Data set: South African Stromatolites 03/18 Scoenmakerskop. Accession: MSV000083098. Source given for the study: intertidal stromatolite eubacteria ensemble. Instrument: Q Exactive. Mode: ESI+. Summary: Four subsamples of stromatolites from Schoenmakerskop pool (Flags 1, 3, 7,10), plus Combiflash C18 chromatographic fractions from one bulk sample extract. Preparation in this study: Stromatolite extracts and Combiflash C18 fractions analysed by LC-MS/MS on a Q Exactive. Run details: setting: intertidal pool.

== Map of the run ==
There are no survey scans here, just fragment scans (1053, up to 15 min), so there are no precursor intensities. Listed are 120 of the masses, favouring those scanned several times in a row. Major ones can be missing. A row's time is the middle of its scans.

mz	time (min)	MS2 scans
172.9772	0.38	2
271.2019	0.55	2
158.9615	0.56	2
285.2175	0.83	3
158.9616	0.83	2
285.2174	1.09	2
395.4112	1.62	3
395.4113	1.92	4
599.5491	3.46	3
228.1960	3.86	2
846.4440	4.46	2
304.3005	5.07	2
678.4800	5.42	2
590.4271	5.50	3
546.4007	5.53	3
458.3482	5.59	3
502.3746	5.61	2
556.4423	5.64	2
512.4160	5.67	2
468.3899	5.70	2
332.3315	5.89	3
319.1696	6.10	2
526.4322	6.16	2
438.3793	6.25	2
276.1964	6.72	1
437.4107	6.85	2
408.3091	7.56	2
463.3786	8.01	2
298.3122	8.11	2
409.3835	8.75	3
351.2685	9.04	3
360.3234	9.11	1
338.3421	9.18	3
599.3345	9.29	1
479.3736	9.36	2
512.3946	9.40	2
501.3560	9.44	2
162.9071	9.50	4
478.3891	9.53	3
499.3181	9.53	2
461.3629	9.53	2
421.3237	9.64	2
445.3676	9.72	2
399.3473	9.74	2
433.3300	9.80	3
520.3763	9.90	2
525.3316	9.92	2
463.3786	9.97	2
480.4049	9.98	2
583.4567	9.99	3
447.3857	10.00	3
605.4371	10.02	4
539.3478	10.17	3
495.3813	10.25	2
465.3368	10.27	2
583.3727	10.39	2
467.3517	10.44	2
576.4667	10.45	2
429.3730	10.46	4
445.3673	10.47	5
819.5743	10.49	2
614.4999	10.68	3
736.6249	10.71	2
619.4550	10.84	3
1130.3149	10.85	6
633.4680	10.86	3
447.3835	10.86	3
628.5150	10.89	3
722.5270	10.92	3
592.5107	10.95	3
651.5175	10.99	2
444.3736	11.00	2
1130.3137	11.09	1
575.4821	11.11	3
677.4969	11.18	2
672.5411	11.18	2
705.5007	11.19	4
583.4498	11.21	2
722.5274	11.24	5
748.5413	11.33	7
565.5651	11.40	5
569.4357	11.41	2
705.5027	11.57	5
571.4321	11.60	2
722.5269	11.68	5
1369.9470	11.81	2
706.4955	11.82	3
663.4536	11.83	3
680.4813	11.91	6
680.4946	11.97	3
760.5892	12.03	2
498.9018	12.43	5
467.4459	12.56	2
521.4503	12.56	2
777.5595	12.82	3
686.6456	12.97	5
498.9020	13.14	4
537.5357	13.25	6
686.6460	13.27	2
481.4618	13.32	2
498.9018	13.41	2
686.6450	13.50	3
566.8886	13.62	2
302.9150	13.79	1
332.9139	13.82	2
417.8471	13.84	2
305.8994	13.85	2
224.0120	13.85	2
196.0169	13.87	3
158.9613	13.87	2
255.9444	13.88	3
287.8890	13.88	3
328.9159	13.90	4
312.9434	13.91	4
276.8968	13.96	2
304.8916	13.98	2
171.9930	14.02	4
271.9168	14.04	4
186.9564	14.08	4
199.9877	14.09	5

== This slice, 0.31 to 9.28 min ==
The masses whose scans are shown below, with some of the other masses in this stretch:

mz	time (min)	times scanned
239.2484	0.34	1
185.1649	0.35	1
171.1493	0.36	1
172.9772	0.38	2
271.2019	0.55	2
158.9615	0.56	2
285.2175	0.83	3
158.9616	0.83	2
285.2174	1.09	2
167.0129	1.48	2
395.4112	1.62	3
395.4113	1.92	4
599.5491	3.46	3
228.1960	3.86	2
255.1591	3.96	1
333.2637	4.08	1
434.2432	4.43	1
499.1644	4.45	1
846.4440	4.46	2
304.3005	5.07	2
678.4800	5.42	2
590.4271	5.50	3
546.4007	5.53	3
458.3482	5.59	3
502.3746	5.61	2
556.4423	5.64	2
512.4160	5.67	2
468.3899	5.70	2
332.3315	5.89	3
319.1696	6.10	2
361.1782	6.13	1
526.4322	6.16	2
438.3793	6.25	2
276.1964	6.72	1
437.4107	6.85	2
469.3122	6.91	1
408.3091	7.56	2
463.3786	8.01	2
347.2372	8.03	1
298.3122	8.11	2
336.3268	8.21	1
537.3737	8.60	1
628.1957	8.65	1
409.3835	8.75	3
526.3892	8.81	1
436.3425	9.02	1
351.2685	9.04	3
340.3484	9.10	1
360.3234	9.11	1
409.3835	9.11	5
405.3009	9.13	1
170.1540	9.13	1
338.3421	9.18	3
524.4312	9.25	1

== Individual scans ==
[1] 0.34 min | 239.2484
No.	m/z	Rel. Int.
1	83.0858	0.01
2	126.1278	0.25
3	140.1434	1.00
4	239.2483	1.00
Likely formula C15H30N2 ([M+H]+, ion C15H31N2+).
Annotated peaks: m/z 126.1278 C8H16N+; m/z 140.1434 C9H18N+ loss of C6H13N; m/z 239.2483 C15H31N2+ (precursor)
Structure candidates for C15H30N2 [M+H]+, most likely first: 1-methyl-4-[3-(1-methylpiperidin-4-yl)propyl]piperidine, CN1CCC(CCCC2CCN(C)CC2)CC1, p=0.06; CC1CCN(CCNCC2CCCC2)CC1C, p=0.04; 4-[2-(4-aminocyclohexyl)propan-2-yl]cyclohexan-1-amine, CC(C)(C1CCC(N)CC1)C1CCC(N)CC1, p=0.04; other, p=0.86

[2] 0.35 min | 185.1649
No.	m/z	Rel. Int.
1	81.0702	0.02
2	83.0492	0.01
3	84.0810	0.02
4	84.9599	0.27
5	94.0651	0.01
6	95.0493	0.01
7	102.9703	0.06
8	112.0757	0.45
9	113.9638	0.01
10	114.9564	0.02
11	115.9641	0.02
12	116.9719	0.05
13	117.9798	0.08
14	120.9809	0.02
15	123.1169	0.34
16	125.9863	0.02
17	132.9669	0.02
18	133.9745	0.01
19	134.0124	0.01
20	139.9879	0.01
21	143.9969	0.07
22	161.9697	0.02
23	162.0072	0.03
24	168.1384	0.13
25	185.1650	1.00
The ion is C10H21N2O+.
Annotated peaks: m/z 81.0702 C6H9+; m/z 112.0757 C6H10NO+ loss of C4H11N; m/z 123.1169 C9H15+ loss of CH6N2O; m/z 168.1384 C10H18NO+ loss of NH3; m/z 185.1650 C10H21N2O+ (precursor)

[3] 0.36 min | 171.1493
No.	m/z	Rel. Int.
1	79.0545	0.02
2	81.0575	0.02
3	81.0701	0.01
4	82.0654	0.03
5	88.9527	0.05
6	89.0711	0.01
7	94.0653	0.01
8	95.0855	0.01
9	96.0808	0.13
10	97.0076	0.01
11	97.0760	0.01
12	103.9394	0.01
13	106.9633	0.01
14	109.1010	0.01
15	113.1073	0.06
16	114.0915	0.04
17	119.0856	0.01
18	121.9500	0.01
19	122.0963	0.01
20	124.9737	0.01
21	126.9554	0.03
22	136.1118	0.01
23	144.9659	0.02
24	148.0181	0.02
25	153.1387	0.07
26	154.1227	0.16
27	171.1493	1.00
Likely formula C9H18N2O ([M+H]+, ion C9H19N2O+).
Annotated peaks: m/z 79.0545 C6H7+; m/z 81.0701 C6H9+ loss of C3H10N2O; m/z 82.0654 C5H8N+ loss of C4H11NO; m/z 89.0711 C3H9N2O+ loss of C6H10; m/z 94.0653 C6H8N+; m/z 95.0855 C7H11+ loss of C2H8N2O; m/z 96.0808 C6H10N+ loss of C3H9NO; m/z 109.1010 C8H13+ loss of CH6N2O; m/z 113.1073 C6H13N2+ loss of C3H6O; m/z 114.0915 C6H12NO+ loss of C3H7N; m/z 136.1118 C9H14N+ loss of H2O + NH3; m/z 153.1387 C9H17N2+ loss of H2O; m/z 154.1227 C9H16NO+ loss of NH3; m/z 171.1493 C9H19N2O+ (precursor)

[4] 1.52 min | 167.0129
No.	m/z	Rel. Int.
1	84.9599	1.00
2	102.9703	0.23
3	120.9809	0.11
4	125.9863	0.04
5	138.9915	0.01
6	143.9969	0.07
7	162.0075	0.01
Likely inorganic or metal-containing ion.

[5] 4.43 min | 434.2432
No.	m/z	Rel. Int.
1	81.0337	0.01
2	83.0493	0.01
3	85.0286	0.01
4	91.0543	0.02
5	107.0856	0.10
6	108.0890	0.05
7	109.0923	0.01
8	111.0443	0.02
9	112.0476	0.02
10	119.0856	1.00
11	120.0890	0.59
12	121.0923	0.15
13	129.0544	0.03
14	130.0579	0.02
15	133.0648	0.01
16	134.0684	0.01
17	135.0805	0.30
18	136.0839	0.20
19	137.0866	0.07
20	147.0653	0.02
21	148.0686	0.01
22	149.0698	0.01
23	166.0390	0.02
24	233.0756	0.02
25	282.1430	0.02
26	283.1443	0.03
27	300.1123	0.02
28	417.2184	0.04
Low-mass fragments fit 119.0856 C9H11+, 107.0856 C8H11+. Formula: undetermined. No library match.

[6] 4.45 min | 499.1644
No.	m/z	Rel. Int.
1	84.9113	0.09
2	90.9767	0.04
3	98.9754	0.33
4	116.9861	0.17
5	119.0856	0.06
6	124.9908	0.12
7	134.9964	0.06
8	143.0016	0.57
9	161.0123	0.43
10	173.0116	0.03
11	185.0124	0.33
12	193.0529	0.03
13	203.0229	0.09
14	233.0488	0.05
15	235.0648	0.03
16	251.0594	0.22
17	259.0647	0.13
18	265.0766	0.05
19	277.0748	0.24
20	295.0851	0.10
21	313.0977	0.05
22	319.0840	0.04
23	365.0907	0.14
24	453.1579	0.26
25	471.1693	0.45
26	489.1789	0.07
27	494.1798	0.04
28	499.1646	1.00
Losses from the precursor: CO to 471.1693, CH2O2 to 453.1579. Low-mass fragments fit 119.0856 C9H11+. Ranked ion formulas (unconfirmed): C24H27N4O6S+ 0.09. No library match.

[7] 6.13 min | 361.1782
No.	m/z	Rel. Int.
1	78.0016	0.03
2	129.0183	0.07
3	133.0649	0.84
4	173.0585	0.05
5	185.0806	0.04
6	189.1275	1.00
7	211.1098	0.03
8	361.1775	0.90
Best ion formula, uncertain: C22H26NaO3+.
Annotated peaks: m/z 133.0649 C9H9O+; m/z 189.1275 C13H17O+; m/z 361.1775 C22H26NaO3+ (precursor)

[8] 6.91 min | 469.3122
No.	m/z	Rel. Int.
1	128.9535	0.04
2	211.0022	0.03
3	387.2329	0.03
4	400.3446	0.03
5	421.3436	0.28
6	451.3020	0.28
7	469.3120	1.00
Losses from the precursor: H2O to 451.3020. Ranked ion formulas (unconfirmed): C23H50O5PS+ 0.12. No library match.

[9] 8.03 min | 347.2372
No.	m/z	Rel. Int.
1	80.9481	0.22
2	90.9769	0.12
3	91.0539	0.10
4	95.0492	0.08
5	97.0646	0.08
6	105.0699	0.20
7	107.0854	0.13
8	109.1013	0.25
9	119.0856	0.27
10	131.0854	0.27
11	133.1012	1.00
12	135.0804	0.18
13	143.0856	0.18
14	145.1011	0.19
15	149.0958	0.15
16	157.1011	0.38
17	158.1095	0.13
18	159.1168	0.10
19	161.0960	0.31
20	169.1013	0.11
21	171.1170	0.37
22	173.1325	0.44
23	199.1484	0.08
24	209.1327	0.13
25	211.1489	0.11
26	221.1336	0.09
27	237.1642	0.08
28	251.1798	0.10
Best ion formula, uncertain: C25H31O+. This ion alone may not settle the call.
Annotated peaks: m/z 91.0539 C7H7+; m/z 95.0492 C6H7O+; m/z 97.0646 C6H9O+; m/z 105.0699 C8H9+; m/z 107.0854 C8H11+; m/z 109.1013 C8H13+; m/z 119.0856 C9H11+; m/z 131.0854 C10H11+; m/z 133.1012 C10H13+; m/z 135.0804 C9H11O+; m/z 143.0856 C11H11+; m/z 145.1011 C11H13+; m/z 149.0958 C10H13O+; m/z 157.1011 C12H13+; m/z 158.1095 C12H14+•; m/z 159.1168 C12H15+; m/z 161.0960 C11H13O+; m/z 169.1013 C13H13+; m/z 171.1170 C13H15+; m/z 173.1325 C13H17+; m/z 199.1484 C15H19+; m/z 209.1327 C16H17+; m/z 211.1489 C16H19+; m/z 221.1336 C17H17+; m/z 237.1642 C18H21+; m/z 251.1798 C19H23+ loss of C6H8O

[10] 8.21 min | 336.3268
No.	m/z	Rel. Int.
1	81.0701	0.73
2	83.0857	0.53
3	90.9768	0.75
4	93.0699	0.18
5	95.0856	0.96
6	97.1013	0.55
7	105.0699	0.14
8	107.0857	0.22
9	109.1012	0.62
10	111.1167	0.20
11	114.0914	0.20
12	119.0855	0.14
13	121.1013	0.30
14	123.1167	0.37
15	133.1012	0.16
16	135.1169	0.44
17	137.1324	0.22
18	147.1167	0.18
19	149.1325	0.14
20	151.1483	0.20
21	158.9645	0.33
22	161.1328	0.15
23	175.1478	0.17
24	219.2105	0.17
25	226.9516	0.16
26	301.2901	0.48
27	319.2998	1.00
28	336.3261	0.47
Tentatively the lipid FA 22:2 amide (C22H41NO, [M+H]+).
Annotated peaks: m/z 81.0701 C6H9+; m/z 83.0857 C6H11+; m/z 93.0699 C7H9+; m/z 95.0856 C7H11+; m/z 97.1013 C7H13+; m/z 105.0699 C8H9+; m/z 107.0857 C8H11+; m/z 109.1012 C8H13+; m/z 111.1167 C8H15+; m/z 114.0914 C6H12NO+; m/z 119.0855 C9H11+; m/z 121.1013 C9H13+; m/z 123.1167 C9H15+; m/z 133.1012 C10H13+; m/z 135.1169 C10H15+; m/z 137.1324 C10H17+; m/z 147.1167 C11H15+; m/z 149.1325 C11H17+; m/z 151.1483 C11H19+; m/z 161.1328 C12H17+; m/z 175.1478 C13H19+; m/z 219.2105 C16H27+; m/z 301.2901 C22H37+ loss of H2O + NH3; m/z 319.2998 C22H39O+ loss of NH3; m/z 336.3261 C22H42NO+ (precursor)

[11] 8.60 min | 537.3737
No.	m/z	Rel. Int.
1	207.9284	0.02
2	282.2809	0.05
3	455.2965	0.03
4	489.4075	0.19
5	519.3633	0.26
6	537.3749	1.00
Losses from the precursor: H2O to 519.3633. Ranked ion formulas (unconfirmed): C30H53N2O4S+ 0.10. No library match.

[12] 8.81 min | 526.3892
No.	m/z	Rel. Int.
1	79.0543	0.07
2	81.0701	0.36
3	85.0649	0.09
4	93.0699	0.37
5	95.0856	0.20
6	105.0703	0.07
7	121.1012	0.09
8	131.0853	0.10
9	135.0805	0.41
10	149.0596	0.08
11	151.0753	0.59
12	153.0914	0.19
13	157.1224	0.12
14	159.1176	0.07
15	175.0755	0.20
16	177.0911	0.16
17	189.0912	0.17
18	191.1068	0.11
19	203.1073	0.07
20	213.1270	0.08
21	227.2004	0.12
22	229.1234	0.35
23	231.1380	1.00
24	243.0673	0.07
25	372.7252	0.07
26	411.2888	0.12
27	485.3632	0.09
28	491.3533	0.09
Best ion formula, uncertain: C33H52NO4+.
Annotated peaks: m/z 79.0543 C6H7+; m/z 81.0701 C6H9+; m/z 85.0649 C5H9O+; m/z 93.0699 C7H9+; m/z 95.0856 C7H11+; m/z 105.0703 C8H9+; m/z 121.1012 C9H13+; m/z 131.0853 C10H11+; m/z 135.0805 C9H11O+; m/z 149.0596 C9H9O2+; m/z 151.0753 C9H11O2+; m/z 153.0914 C9H13O2+; m/z 157.1224 C9H17O2+; m/z 159.1176 C12H15+; m/z 175.0755 C11H11O2+; m/z 177.0911 C11H13O2+; m/z 189.0912 C12H13O2+; m/z 191.1068 C12H15O2+; m/z 203.1073 C13H15O2+; m/z 213.1270 C15H17O+; m/z 227.2004 C14H27O2+; m/z 229.1234 C15H17O2+; m/z 231.1380 C15H19O2+; m/z 411.2888 C27H39O3+; m/z 485.3632 C31H49O4+ loss of C2H3N; m/z 491.3533 C33H47O3+ loss of H2O + NH3

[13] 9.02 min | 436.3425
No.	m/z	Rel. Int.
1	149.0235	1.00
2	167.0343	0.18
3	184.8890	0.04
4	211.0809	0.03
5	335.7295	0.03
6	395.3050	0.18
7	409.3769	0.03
Likely formula C26H42O4 ([M+NH4]+, ion C26H46NO4+).
Annotated peaks: m/z 149.0235 C8H5O3+; m/z 167.0343 C8H7O4+; m/z 395.3050 C23H41NO4+•
Structure candidates for C26H42O4 [M+NH4]+, most likely first: Diisononyl phthalate, CC(C)CCCCCCOC(=O)c1ccccc1C(=O)OCCCCCCC(C)C, p=0.26; Octyl decyl phthalate, CCCCCCCCCCOC(=O)c1ccccc1C(=O)OCCCCCCCC, p=0.06; Di(2,6-dimethyl-4-heptyl) phthalate, CC(C)CC(CC(C)C)OC(=O)c1ccccc1C(=O)OC(CC(C)C)CC(C)C, p=0.06; other, p=0.62

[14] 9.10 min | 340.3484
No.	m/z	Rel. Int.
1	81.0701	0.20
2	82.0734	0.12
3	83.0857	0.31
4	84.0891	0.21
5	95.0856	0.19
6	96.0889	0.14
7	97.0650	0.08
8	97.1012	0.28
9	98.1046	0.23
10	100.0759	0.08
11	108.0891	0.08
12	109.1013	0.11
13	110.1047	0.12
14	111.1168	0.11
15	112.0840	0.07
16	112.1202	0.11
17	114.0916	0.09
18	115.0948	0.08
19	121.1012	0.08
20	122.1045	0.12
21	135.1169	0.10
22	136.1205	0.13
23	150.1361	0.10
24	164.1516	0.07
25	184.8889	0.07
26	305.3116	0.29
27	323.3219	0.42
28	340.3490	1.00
Best ion formula, uncertain: C22H44NO+. The selected precursor is its M+2 isotope peak.

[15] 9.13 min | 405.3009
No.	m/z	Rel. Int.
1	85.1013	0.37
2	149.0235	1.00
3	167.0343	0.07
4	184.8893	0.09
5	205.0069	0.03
Likely formula C25H40O4 ([M+H]+, ion C25H41O4+). Likely class: Benzene and substituted derivatives.
Annotated peaks: m/z 85.1013 C6H13+; m/z 149.0235 C8H5O3+; m/z 167.0343 C8H7O4+
Structure candidates for C25H40O4 [M+H]+, most likely first: 2-(14-methylhexadecoxycarbonyl)benzoic acid, CCC(C)CCCCCCCCCCCCCOC(=O)c1ccccc1C(=O)O, p=0.13; 2-(15-methylhexadecoxycarbonyl)benzoic acid, CC(C)CCCCCCCCCCCCCCOC(=O)c1ccccc1C(=O)O, p=0.09; CCCCCCCCCCCOC(=O)c1ccccc1C(=O)OC(C)C(C)(C)C, p=0.06; 2-O-(4-methylpentyl) 1-O-undecyl benzene-1,2-dicarboxylate, CCCCCCCCCCCOC(=O)c1ccccc1C(=O)OCCCC(C)C, p=0.05; 2-O-(2-ethylhexyl) 1-O-nonyl benzene-1,2-dicarboxylate, CCCCCCCCCOC(=O)c1ccccc1C(=O)OCC(CC)CCCC, p=0.05; other, p=0.62

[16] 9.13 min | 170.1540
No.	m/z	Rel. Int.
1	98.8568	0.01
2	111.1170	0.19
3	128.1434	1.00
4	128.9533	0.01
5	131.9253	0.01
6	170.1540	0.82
Likely formula C10H19NO ([M+H]+, ion C10H20NO+).
Annotated peaks: m/z 111.1170 C8H15+ loss of C2H5NO; m/z 128.1434 C8H18N+ loss of C2H2O; m/z 170.1540 C10H20NO+ (precursor)
Structure candidates for C10H19NO [M+H]+, most likely first: 1-(azonan-1-yl)ethanone, CC(=O)N1CCCCCCCC1, p=0.12; other, p=0.88

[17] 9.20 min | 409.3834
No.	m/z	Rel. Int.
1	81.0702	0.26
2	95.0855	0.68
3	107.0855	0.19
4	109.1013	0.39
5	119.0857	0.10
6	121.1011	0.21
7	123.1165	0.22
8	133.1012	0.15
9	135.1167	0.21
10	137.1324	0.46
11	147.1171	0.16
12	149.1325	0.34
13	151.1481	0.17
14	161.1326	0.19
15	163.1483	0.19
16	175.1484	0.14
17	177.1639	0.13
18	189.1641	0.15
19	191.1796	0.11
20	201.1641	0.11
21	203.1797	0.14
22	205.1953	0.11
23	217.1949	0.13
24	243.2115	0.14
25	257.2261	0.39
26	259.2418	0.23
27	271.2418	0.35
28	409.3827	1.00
The ion is C30H49+.
Annotated peaks: m/z 81.0702 C6H9+; m/z 95.0855 C7H11+; m/z 107.0855 C8H11+; m/z 109.1013 C8H13+; m/z 119.0857 C9H11+; m/z 121.1011 C9H13+; m/z 123.1165 C9H15+; m/z 133.1012 C10H13+; m/z 135.1167 C10H15+; m/z 137.1324 C10H17+; m/z 147.1171 C11H15+; m/z 149.1325 C11H17+; m/z 151.1481 C11H19+; m/z 161.1326 C12H17+; m/z 163.1483 C12H19+; m/z 175.1484 C13H19+; m/z 177.1639 C13H21+; m/z 189.1641 C14H21+; m/z 191.1796 C14H23+; m/z 201.1641 C15H21+; m/z 203.1797 C15H23+; m/z 205.1953 C15H25+; m/z 217.1949 C16H25+; m/z 243.2115 C18H27+; m/z 257.2261 C19H29+; m/z 259.2418 C19H31+; m/z 271.2418 C20H31+; m/z 409.3827 C30H49+ (precursor)

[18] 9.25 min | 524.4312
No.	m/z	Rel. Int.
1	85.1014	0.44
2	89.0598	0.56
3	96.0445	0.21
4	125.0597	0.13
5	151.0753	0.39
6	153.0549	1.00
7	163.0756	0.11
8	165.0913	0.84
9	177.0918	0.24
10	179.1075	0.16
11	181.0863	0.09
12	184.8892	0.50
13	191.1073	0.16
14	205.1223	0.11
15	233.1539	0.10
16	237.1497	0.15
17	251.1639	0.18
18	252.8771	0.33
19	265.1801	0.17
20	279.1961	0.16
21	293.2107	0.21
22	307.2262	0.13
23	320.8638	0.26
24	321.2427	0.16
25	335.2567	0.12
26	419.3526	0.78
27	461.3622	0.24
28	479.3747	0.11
Best ion formula, uncertain: C31H58NO5+.
Annotated peaks: m/z 85.1014 C6H13+; m/z 96.0445 C5H6NO+; m/z 125.0597 C7H9O2+; m/z 151.0753 C9H11O2+; m/z 153.0549 C8H9O3+; m/z 163.0756 C10H11O2+; m/z 165.0913 C10H13O2+; m/z 177.0918 C11H13O2+; m/z 179.1075 C11H15O2+; m/z 181.0863 C10H13O3+; m/z 191.1073 C12H15O2+; m/z 205.1223 C13H17O2+; m/z 233.1539 C15H21O2+; m/z 237.1497 C14H21O3+; m/z 251.1639 C15H23O3+; m/z 265.1801 C16H25O3+; m/z 279.1961 C17H27O3+; m/z 293.2107 C18H29O3+; m/z 307.2262 C19H31O3+; m/z 321.2427 C20H33O3+; m/z 335.2567 C21H35O3+; m/z 419.3526 C27H47O3+; m/z 461.3622 C29H49O4+; m/z 479.3747 C29H51O5+ loss of C2H7N

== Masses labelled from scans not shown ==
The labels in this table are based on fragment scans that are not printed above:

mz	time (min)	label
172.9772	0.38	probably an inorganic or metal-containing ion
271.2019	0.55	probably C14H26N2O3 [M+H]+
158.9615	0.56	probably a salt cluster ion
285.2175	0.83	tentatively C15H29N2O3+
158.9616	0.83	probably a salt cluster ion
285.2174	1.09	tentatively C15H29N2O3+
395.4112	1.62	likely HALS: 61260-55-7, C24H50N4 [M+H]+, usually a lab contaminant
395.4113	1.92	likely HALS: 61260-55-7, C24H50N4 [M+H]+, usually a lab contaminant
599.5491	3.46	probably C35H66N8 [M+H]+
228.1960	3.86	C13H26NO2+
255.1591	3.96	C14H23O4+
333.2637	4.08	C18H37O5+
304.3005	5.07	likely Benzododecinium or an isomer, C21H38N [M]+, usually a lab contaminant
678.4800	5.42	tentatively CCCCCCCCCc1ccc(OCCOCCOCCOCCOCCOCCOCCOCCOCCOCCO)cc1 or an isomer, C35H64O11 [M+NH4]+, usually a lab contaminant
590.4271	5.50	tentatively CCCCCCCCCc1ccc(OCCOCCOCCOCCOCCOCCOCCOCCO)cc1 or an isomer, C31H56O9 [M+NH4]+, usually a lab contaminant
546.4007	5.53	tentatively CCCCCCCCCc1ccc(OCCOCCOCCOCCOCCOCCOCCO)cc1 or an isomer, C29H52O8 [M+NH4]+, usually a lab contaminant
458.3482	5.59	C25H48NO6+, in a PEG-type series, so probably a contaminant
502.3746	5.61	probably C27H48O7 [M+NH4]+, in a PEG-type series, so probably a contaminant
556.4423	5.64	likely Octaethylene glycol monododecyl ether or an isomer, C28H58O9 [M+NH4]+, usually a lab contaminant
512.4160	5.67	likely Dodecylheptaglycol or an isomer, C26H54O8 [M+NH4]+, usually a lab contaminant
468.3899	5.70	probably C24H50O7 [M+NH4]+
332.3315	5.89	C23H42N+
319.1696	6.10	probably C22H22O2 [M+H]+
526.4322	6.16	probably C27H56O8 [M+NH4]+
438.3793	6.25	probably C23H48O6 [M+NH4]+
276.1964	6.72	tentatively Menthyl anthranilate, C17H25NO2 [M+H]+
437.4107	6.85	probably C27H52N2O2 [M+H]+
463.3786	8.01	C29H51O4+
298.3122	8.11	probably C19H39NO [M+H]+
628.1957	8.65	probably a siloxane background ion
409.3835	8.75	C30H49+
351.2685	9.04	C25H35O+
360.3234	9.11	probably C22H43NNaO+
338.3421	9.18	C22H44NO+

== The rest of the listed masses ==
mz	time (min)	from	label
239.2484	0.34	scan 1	probably C15H30N2 [M+H]+
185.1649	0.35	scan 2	C10H21N2O+
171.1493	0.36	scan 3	probably C9H18N2O [M+H]+
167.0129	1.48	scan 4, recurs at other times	probably an inorganic or metal-containing ion (perhaps background, or a peak's tail)
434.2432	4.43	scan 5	unassigned
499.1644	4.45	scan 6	unassigned
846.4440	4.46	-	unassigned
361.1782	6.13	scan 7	tentatively C22H26NaO3+
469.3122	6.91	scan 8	unassigned
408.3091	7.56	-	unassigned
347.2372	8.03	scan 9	tentatively C25H31O+
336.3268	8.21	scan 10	tentatively FA 22:2 amide, C22H41NO [M+H]+, usually a lab contaminant
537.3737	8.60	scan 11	unassigned
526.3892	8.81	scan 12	tentatively C33H52NO4+
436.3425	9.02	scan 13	probably C26H42O4 [M+NH4]+
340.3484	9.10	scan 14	perhaps an isotope peak of C22H44NO+
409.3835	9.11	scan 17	C30H49+
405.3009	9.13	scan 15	probably C25H40O4 [M+H]+
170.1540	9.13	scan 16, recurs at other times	probably C10H19NO [M+H]+ (perhaps background, or a peak's tail)
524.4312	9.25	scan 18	tentatively C31H58NO5+